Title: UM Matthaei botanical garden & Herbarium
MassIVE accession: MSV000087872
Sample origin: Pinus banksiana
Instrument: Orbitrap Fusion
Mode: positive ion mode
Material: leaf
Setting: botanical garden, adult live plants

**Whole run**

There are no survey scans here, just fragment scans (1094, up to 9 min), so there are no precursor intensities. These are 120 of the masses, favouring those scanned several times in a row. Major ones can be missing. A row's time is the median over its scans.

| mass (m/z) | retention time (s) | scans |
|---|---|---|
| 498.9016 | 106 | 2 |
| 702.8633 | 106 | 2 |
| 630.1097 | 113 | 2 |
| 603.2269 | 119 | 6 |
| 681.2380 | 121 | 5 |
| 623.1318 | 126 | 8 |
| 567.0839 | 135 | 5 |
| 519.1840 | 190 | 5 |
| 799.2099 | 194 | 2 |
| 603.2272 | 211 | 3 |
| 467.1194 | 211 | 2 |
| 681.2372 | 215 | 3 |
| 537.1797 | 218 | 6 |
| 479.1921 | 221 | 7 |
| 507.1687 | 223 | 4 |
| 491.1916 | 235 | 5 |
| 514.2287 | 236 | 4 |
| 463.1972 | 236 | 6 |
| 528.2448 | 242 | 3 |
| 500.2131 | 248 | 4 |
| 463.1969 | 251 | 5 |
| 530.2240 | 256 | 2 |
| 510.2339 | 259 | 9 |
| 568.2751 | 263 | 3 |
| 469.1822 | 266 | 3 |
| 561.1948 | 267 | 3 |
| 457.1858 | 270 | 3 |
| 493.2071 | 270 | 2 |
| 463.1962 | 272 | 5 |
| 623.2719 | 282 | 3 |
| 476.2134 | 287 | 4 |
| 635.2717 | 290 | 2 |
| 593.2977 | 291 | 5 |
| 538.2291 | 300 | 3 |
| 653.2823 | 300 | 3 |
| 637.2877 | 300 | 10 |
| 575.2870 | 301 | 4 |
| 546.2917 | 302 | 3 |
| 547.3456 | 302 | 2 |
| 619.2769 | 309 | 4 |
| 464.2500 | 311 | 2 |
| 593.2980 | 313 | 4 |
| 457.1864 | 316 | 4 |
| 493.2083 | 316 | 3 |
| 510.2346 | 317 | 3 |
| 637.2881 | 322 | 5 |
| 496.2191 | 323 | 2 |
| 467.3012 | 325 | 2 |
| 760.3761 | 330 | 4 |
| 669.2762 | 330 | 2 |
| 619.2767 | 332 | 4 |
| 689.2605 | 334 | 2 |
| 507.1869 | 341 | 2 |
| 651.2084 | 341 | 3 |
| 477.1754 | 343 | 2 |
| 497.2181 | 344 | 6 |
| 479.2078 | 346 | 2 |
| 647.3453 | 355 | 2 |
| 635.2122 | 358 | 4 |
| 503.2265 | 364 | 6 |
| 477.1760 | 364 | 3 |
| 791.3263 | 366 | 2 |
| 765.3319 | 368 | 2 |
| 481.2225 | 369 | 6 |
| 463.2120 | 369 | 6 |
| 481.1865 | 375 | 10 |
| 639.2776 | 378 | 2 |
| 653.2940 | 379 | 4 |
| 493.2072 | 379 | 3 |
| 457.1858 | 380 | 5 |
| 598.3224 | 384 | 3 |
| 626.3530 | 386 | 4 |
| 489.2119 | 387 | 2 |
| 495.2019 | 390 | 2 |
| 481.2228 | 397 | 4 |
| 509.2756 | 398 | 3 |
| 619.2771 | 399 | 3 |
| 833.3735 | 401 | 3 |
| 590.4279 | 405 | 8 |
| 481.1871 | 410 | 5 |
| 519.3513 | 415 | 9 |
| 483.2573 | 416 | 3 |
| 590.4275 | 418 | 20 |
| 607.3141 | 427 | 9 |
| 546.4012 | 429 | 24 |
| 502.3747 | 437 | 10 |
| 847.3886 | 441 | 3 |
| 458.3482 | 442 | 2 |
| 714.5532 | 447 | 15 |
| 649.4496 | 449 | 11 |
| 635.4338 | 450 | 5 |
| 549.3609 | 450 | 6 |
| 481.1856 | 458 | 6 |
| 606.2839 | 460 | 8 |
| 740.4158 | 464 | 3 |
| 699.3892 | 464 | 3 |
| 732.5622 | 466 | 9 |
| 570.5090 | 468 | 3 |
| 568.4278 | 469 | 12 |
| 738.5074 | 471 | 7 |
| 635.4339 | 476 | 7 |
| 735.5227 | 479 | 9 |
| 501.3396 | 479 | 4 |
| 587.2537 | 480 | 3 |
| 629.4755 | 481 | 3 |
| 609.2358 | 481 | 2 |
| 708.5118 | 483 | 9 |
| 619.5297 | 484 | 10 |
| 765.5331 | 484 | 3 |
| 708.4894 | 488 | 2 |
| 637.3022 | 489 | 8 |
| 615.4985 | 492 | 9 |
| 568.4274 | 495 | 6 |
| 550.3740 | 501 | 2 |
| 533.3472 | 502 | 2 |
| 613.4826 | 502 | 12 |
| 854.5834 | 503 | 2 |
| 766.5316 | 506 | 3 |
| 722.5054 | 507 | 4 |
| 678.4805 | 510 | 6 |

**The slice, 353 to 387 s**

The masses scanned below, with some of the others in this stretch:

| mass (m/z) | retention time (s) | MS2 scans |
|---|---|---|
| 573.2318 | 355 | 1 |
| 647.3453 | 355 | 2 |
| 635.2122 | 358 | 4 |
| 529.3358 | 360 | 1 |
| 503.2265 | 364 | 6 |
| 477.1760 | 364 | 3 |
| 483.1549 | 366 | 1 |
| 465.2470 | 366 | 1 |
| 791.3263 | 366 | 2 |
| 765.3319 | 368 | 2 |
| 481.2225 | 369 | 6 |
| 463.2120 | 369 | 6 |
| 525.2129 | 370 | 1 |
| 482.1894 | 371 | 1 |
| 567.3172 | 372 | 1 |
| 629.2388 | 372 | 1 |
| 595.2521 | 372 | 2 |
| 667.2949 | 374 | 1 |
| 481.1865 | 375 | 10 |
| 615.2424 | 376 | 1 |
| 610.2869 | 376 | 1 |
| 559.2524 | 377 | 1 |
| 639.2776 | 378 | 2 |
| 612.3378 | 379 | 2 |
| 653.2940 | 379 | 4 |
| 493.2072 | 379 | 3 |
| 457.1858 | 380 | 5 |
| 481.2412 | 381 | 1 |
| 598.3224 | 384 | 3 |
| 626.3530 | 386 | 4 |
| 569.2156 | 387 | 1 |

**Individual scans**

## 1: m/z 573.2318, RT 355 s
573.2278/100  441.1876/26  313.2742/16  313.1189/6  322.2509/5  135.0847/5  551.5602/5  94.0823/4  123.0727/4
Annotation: Tentative composition C28H38NaO11+.
Assigned peaks: 573.2278 C28H38NaO11+ (precursor); 441.1876 C23H30NaO7+ (C5H8O4 lost); 322.2509 C20H34O3+•

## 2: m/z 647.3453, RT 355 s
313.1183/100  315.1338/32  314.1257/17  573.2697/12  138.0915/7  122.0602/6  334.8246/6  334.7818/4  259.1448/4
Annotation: Low-mass fragments fit 138.0915 C8H12NO+, 122.0602 C7H8NO+.

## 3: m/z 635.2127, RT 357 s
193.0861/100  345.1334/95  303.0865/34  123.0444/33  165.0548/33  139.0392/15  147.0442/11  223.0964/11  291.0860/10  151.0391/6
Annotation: Ion C34H35O12+, likely [M+H]+ of C34H34O12; structure open. Class: Flavonoids.
Assigned peaks: 345.1334 C19H21O6+; 303.0865 C16H15O6+; 291.0860 C15H15O6+; 223.0964 C12H15O4+; 193.0861 C11H13O3+; 165.0548 C9H9O3+; 151.0391 C8H7O3+; 147.0442 C9H7O2+; 139.0392 C7H7O3+; 123.0444 C7H7O2+

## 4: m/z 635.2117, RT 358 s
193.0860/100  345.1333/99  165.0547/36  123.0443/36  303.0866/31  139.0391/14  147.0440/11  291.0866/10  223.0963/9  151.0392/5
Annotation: Ion C34H35O12+, likely [M+H]+ of C34H34O12; structure open. Class: Flavonoids.
Assigned peaks: 345.1333 C19H21O6+; 303.0866 C16H15O6+; 291.0866 C15H15O6+; 223.0963 C12H15O4+; 193.0860 C11H13O3+; 165.0547 C9H9O3+; 151.0392 C8H7O3+; 147.0440 C9H7O2+; 139.0391 C7H7O3+; 123.0443 C7H7O2+

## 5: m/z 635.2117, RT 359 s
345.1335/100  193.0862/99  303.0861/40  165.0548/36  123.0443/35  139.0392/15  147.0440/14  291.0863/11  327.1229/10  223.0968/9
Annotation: Ion C34H35O12+, likely [M+H]+ of C34H34O12; structure open. Class: Flavonoids.
Assigned peaks: 345.1335 C19H21O6+; 327.1229 C19H19O5+; 303.0861 C16H15O6+; 291.0863 C15H15O6+; 223.0968 C12H15O4+; 193.0862 C11H13O3+; 165.0548 C9H9O3+; 147.0440 C9H7O2+; 139.0392 C7H7O3+; 123.0443 C7H7O2+

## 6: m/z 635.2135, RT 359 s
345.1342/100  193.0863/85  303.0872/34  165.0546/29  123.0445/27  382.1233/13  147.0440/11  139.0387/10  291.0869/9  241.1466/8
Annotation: Ion C34H35O12+, likely [M+H]+ of C34H34O12; structure open. Class: Flavonoids.
Assigned peaks: 345.1342 C19H21O6+; 303.0872 C16H15O6+; 291.0869 C15H15O6+; 193.0863 C11H13O3+; 165.0546 C9H9O3+; 147.0440 C9H7O2+; 139.0387 C7H7O3+; 123.0445 C7H7O2+

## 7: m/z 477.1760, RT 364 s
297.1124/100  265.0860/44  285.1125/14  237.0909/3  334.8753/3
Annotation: The ion is C24H29O10+.
Assigned peaks: 297.1124 C18H17O4+ (C6H12O6 lost); 285.1125 C17H17O4+ (C7H12O6 lost); 265.0860 C17H13O3+

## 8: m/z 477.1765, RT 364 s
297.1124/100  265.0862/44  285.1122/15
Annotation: The ion is C24H29O10+.
Assigned peaks: 297.1124 C18H17O4+ (C6H12O6 lost); 285.1122 C17H17O4+ (C7H12O6 lost); 265.0862 C17H13O3+

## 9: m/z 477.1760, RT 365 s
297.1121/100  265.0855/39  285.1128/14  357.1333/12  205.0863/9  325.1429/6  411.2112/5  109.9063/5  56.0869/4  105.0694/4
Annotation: The ion is C24H29O10+.
Assigned peaks: 357.1333 C20H21O6+ (C4H8O4 lost); 325.1429 C20H21O4+ (C4H8O6 lost); 297.1121 C18H17O4+ (C6H12O6 lost); 285.1128 C17H17O4+ (C7H12O6 lost); 265.0855 C17H13O3+; 205.0863 C12H13O3+; 105.0694 C8H9+

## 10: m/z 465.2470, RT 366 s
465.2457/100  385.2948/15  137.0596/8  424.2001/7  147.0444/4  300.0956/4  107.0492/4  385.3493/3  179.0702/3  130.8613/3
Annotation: Tentative composition C23H38NaO8+. Possibly formed in the source.

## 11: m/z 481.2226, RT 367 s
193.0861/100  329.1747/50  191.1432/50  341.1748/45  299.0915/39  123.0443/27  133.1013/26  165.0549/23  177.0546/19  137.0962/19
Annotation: The ion is C28H33O7+.
Assigned peaks: 341.1748 C21H25O4+ (C7H8O3 lost); 329.1747 C20H25O4+ (C8H8O3 lost); 299.0915 C17H15O5+ (C11H18O2 lost); 193.0861 C11H13O3+; 191.1432 C13H19O+; 177.0546 C10H9O3+; 165.0549 C9H9O3+; 137.0962 C9H13O+; 133.1013 C10H13+; 123.0443 C7H7O2+

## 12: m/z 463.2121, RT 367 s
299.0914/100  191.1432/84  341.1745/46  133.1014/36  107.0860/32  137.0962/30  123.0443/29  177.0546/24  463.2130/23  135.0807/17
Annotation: The ion is C28H31O6+. This ion alone may not settle the call.
Assigned peaks: 463.2130 C28H31O6+ (precursor); 341.1745 C21H25O4+ (C7H6O2 lost); 299.0914 C17H15O5+ (C11H16O lost); 191.1432 C13H19O+; 177.0546 C10H9O3+; 137.0962 C9H13O+; 135.0807 C9H11O+; 133.1014 C10H13+; 123.0443 C7H7O2+; 107.0860 C8H11+

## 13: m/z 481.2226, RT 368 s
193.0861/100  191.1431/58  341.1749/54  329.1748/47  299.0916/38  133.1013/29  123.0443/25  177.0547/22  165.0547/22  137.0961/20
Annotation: The ion is C28H33O7+.
Assigned peaks: 341.1749 C21H25O4+ (C7H8O3 lost); 329.1748 C20H25O4+ (C8H8O3 lost); 299.0916 C17H15O5+ (C11H18O2 lost); 193.0861 C11H13O3+; 191.1431 C13H19O+; 177.0547 C10H9O3+; 165.0547 C9H9O3+; 137.0961 C9H13O+; 133.1013 C10H13+; 123.0443 C7H7O2+

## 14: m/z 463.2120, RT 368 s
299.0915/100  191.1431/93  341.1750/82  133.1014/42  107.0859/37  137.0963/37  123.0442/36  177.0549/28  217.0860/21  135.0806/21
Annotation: The ion is C28H31O6+. This ion alone may not settle the call.
Assigned peaks: 341.1750 C21H25O4+ (C7H6O2 lost); 299.0915 C17H15O5+ (C11H16O lost); 217.0860 C13H13O3+; 191.1431 C13H19O+; 177.0549 C10H9O3+; 137.0963 C9H13O+; 135.0806 C9H11O+; 133.1014 C10H13+; 123.0442 C7H7O2+; 107.0859 C8H11+

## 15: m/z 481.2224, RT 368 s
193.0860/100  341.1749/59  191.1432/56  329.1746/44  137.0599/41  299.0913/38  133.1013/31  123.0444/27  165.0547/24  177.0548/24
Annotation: The ion is C28H33O7+.
Assigned peaks: 341.1749 C21H25O4+ (C7H8O3 lost); 329.1746 C20H25O4+ (C8H8O3 lost); 299.0913 C17H15O5+ (C11H18O2 lost); 193.0860 C11H13O3+; 191.1432 C13H19O+; 177.0548 C10H9O3+; 165.0547 C9H9O3+; 137.0599 C8H9O2+; 133.1013 C10H13+; 123.0444 C7H7O2+

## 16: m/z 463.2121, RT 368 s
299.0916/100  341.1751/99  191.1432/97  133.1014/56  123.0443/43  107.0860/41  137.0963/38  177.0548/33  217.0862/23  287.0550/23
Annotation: The ion is C28H31O6+. This ion alone may not settle the call.
Assigned peaks: 341.1751 C21H25O4+ (C7H6O2 lost); 299.0916 C17H15O5+ (C11H16O lost); 287.0550 C15H11O6+ (C13H20 lost); 217.0862 C13H13O3+; 191.1432 C13H19O+; 177.0548 C10H9O3+; 137.0963 C9H13O+; 133.1014 C10H13+; 123.0443 C7H7O2+; 107.0860 C8H11+

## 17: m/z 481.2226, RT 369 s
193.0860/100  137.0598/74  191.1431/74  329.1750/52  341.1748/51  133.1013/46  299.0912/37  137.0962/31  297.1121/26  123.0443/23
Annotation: The ion is C28H33O7+.
Assigned peaks: 341.1748 C21H25O4+ (C7H8O3 lost); 329.1750 C20H25O4+ (C8H8O3 lost); 299.0912 C17H15O5+ (C11H18O2 lost); 297.1121 C18H17O4+ (C10H16O3 lost); 193.0860 C11H13O3+; 191.1431 C13H19O+; 137.0962 C9H13O+; 137.0598 C8H9O2+; 133.1013 C10H13+; 123.0443 C7H7O2+

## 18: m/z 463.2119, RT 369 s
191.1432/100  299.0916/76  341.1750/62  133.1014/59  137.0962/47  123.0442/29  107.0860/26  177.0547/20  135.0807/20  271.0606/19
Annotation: Level 4: C28H31O6+.
Assigned peaks: 341.1750 C21H25O4+ (C7H6O2 lost); 299.0916 C17H15O5+ (C11H16O lost); 271.0606 C15H11O5+ (C13H20O lost); 191.1432 C13H19O+; 177.0547 C10H9O3+; 137.0962 C9H13O+; 135.0807 C9H11O+; 133.1014 C10H13+; 123.0442 C7H7O2+; 107.0860 C8H11+

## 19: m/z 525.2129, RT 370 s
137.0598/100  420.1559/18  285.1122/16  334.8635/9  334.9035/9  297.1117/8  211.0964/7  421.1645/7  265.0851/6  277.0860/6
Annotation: Tentative composition C29H33O9+. This scan alone may not settle the call.
Assigned peaks: 421.1645 C25H25O6+ (C4H8O3 lost); 420.1559 C25H24O6+•; 297.1117 C18H17O4+; 285.1122 C17H17O4+; 277.0860 C18H13O3+; 265.0851 C17H13O3+; 211.0964 C11H15O4+; 137.0598 C8H9O2+

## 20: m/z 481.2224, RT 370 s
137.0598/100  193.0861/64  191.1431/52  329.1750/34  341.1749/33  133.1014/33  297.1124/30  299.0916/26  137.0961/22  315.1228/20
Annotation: The ion is C28H33O7+.
Assigned peaks: 341.1749 C21H25O4+ (C7H8O3 lost); 329.1750 C20H25O4+ (C8H8O3 lost); 315.1228 C18H19O5+ (C10H14O2 lost); 299.0916 C17H15O5+ (C11H18O2 lost); 297.1124 C18H17O4+ (C10H16O3 lost); 193.0861 C11H13O3+; 191.1431 C13H19O+; 137.0961 C9H13O+; 137.0598 C8H9O2+; 133.1014 C10H13+

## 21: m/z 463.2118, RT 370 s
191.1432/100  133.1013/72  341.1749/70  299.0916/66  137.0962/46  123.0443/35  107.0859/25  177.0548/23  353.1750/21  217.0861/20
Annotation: Tentative formulas, best first: C28H31O6+ 0.83. Under C28H31O6+: fragment formulas: 353.1750 C22H25O4+, 341.1749 C21H25O4+, 299.0916 C17H15O5+, 217.0861 C13H13O3+, 191.1432 C13H19O+, 177.0548 C10H9O3+, 137.0962 C9H13O+, 133.1013 C10H13+, 123.0443 C7H7O2+, 107.0859 C8H11+.

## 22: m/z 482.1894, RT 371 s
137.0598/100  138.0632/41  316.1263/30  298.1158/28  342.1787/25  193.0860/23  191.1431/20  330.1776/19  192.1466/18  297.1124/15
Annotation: Tentative composition C19H32NO13+. This scan alone may not settle the call.
Assigned peaks: 330.1776 C12H28NO9+ (C7H4O4 lost); 193.0860 C11H13O3+; 191.1431 C13H19O+; 137.0598 C8H9O2+

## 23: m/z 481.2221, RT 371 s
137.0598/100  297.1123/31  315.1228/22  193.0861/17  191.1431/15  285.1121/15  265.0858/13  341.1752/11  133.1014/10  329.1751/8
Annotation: Tentative composition C28H33O7+.
Assigned peaks: 341.1752 C21H25O4+ (C7H8O3 lost); 329.1751 C20H25O4+ (C8H8O3 lost); 315.1228 C18H19O5+ (C10H14O2 lost); 297.1123 C18H17O4+ (C10H16O3 lost); 285.1121 C17H17O4+ (C11H16O3 lost); 265.0858 C17H13O3+; 193.0861 C11H13O3+; 191.1431 C13H19O+; 137.0598 C8H9O2+; 133.1014 C10H13+

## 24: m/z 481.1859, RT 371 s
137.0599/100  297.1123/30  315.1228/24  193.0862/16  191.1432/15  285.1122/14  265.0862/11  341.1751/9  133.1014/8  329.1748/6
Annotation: Tentative composition C27H29O8+.
Assigned peaks: 341.1751 C21H25O4+ (C6H4O4 lost); 329.1748 C20H25O4+ (C7H4O4 lost); 315.1228 C18H19O5+ (C9H10O3 lost); 297.1123 C18H17O4+ (C9H12O4 lost); 285.1122 C17H17O4+ (C10H12O4 lost); 265.0862 C17H13O3+; 193.0862 C11H13O3+; 191.1432 C13H19O+; 137.0599 C8H9O2+; 133.1014 C10H13+

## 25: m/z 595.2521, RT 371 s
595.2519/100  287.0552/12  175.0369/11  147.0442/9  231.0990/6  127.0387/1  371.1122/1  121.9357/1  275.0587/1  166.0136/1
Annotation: Tentative composition C31H40NaO10+. This scan alone may not settle the call.
Assigned peaks: 595.2519 C31H40NaO10+ (precursor); 287.0552 C15H11O6+; 231.0990 C12H16NaO3+; 175.0369 C8H8NaO3+; 147.0442 C9H7O2+; 127.0387 C6H7O3+

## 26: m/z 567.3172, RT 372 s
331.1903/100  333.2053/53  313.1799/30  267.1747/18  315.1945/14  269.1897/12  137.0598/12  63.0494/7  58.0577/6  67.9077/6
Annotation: Tentative formulas, best first: C30H47O10+ 0.73. Under C30H47O10+: fragments: 333.2053 C20H29O4+, 331.1903 C20H27O4+, 315.1945 C20H27O3+, 313.1799 C20H25O3+, 269.1897 C19H25O+, 267.1747 C19H23O+, 137.0598 C8H9O2+.

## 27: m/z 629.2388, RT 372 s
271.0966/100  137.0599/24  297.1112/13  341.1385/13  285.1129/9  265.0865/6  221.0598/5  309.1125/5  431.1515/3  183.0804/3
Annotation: Tentative composition C36H37O10+.
Assigned peaks: 341.1385 C20H21O5+; 309.1125 C19H17O4+; 297.1112 C18H17O4+; 285.1129 C17H17O4+; 271.0966 C16H15O4+; 265.0865 C17H13O3+; 221.0598 C15H9O2+; 137.0599 C8H9O2+

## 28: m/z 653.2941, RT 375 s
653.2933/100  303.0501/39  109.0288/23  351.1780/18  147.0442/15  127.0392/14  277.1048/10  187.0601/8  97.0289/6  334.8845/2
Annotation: Low-mass fragments fit 127.0392 C6H7O3+, 109.0288 C6H5O2+, 97.0289 C5H5O2+. Tentative formulas, best first: C34H46NaO11+ 0.17.

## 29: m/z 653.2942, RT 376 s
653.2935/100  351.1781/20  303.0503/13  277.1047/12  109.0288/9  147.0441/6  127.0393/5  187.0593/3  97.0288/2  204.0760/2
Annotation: Low-mass fragments fit 127.0393 C6H7O3+, 109.0288 C6H5O2+, 97.0288 C5H5O2+.

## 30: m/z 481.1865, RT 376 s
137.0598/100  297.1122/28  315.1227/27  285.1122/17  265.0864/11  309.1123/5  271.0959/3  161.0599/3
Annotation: Tentative composition C27H29O8+.
Assigned peaks: 315.1227 C18H19O5+ (C9H10O3 lost); 309.1123 C19H17O4+ (C8H12O4 lost); 297.1122 C18H17O4+ (C9H12O4 lost); 285.1122 C17H17O4+ (C10H12O4 lost); 265.0864 C17H13O3+; 137.0598 C8H9O2+

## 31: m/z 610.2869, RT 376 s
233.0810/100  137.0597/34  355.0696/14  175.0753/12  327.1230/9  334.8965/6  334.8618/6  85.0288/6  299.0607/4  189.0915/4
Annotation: Low-mass fragments fit 85.0288 C4H5O2+. Tentative formulas, best first: C30H44NO12+ 0.28.

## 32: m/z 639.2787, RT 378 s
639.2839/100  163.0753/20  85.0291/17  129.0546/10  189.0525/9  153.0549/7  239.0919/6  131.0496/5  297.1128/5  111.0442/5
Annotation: Low-mass fragments fit 153.0549 C8H9O3+, 111.0442 C6H7O2+, 85.0291 C4H5O2+.

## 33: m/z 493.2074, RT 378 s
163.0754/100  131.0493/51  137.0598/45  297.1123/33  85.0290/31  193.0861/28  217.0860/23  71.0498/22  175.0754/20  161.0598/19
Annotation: Ion C25H33O10+, likely [M+H]+ of C25H32O10; structure open.
Assigned peaks: 297.1123 C18H17O4+ (C7H16O6 lost); 217.0860 C13H13O3+; 193.0861 C11H13O3+; 175.0754 C11H11O2+; 163.0754 C10H11O2+; 161.0598 C10H9O2+; 137.0598 C8H9O2+; 131.0493 C9H7O+; 85.0290 C4H5O2+; 71.0498 C4H7O+

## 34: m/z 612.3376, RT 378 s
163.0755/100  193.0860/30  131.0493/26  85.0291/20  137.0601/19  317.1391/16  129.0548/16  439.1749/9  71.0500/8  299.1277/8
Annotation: Tentative composition C31H50NO11+.
Assigned peaks: 317.1391 C18H21O5+; 299.1277 C18H19O4+; 193.0860 C11H13O3+; 163.0755 C10H11O2+; 137.0601 C8H9O2+; 131.0493 C9H7O+; 129.0548 C6H9O3+; 85.0291 C4H5O2+; 71.0500 C4H7O+

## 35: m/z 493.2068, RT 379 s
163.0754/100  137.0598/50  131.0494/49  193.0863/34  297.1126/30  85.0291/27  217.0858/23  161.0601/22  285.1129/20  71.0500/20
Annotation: Ion C25H33O10+, likely [M+H]+ of C25H32O10; structure open.
Assigned peaks: 297.1126 C18H17O4+ (C7H16O6 lost); 285.1129 C17H17O4+; 217.0858 C13H13O3+; 193.0863 C11H13O3+; 163.0754 C10H11O2+; 161.0601 C10H9O2+; 137.0598 C8H9O2+; 131.0494 C9H7O+; 85.0291 C4H5O2+; 71.0500 C4H7O+

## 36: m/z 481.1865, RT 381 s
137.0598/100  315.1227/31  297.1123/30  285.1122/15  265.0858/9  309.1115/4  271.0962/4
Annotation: Tentative composition C27H29O8+.
Assigned peaks: 315.1227 C18H19O5+ (C9H10O3 lost); 297.1123 C18H17O4+ (C9H12O4 lost); 285.1122 C17H17O4+ (C10H12O4 lost); 265.0858 C17H13O3+; 137.0598 C8H9O2+

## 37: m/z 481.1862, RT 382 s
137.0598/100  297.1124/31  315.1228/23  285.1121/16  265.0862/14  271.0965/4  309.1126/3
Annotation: Tentative composition C27H29O8+.
Assigned peaks: 315.1228 C18H19O5+ (C9H10O3 lost); 297.1124 C18H17O4+ (C9H12O4 lost); 285.1121 C17H17O4+ (C10H12O4 lost); 265.0862 C17H13O3+; 137.0598 C8H9O2+

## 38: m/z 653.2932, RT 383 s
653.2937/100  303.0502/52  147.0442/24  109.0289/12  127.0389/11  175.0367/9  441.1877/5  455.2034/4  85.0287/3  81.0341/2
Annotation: Tentative formulas, best first: C29H50O14P+ 0.58; C34H46NaO11+ 0.34. If right, neutral C29H49O14P, [M+H]+. Under C29H50O14P+: assigned ions: 455.2034 C19H36O10P+, 441.1877 C18H34O10P+, 303.0502 C15H11O7+, 175.0367 C3H12O6P+, 147.0442 C9H7O2+, 127.0389 C6H7O3+, 109.0289 C6H5O2+, 85.0287 C4H5O2+, 81.0341 C5H5O+.

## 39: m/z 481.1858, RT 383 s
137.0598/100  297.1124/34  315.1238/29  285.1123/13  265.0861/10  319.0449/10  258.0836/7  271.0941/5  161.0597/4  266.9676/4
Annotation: Tentative composition C27H29O8+.
Assigned peaks: 319.0449 C15H11O8+ (C12H18 lost); 315.1238 C18H19O5+ (C9H10O3 lost); 297.1124 C18H17O4+ (C9H12O4 lost); 285.1123 C17H17O4+ (C10H12O4 lost); 265.0861 C17H13O3+; 161.0597 C10H9O2+; 137.0598 C8H9O2+

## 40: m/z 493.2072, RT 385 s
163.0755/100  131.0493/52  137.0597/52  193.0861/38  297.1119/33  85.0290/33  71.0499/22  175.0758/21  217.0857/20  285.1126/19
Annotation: Ion C25H33O10+, likely [M+H]+ of C25H32O10; structure open.
Assigned peaks: 297.1119 C18H17O4+ (C7H16O6 lost); 285.1126 C17H17O4+; 217.0857 C13H13O3+; 193.0861 C11H13O3+; 175.0758 C11H11O2+; 163.0755 C10H11O2+; 137.0597 C8H9O2+; 131.0493 C9H7O+; 85.0290 C4H5O2+; 71.0499 C4H7O+

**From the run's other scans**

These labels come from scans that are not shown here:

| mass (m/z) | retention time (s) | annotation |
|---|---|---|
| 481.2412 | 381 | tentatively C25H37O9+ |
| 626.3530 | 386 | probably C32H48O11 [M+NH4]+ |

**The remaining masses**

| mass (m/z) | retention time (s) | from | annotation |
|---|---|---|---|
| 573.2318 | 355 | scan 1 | tentatively C28H38NaO11+ |
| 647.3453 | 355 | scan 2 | unlabelled |
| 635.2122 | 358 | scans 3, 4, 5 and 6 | probably C34H34O12 [M+H]+ |
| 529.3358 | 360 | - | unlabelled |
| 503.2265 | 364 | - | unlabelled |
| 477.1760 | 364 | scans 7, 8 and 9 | C24H29O10+ |
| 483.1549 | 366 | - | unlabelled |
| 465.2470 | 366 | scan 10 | tentatively C23H38NaO8+ |
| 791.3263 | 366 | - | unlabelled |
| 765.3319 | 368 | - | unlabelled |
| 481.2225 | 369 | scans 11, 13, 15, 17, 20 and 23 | C28H33O7+ |
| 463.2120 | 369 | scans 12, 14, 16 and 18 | probably C28H31O6+ |
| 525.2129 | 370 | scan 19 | tentatively C29H33O9+ |
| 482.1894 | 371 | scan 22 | tentatively C19H32NO13+ |
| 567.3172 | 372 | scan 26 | unlabelled |
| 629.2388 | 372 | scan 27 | tentatively C36H37O10+ |
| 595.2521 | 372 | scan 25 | tentatively C31H40NaO10+ |
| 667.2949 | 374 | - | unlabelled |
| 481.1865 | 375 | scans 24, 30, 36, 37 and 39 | tentatively C27H29O8+ |
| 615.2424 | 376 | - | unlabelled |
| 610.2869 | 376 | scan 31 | unlabelled |
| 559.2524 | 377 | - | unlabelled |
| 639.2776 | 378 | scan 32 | unlabelled |
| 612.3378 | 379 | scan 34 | tentatively C31H50NO11+ |
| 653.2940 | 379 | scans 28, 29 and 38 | unlabelled |
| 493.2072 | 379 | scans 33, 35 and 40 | probably C25H32O10 [M+H]+ |
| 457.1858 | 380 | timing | probably [M+H-2H2O]+ of the molecule that gives 493.2072 (C25H32O10) |
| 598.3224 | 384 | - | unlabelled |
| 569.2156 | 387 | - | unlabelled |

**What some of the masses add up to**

- At 379 s, 2 masses probably come from one molecule, C25H32O10: 493.2072 [M+H]+ and 457.1858 [M+H-2H2O]+.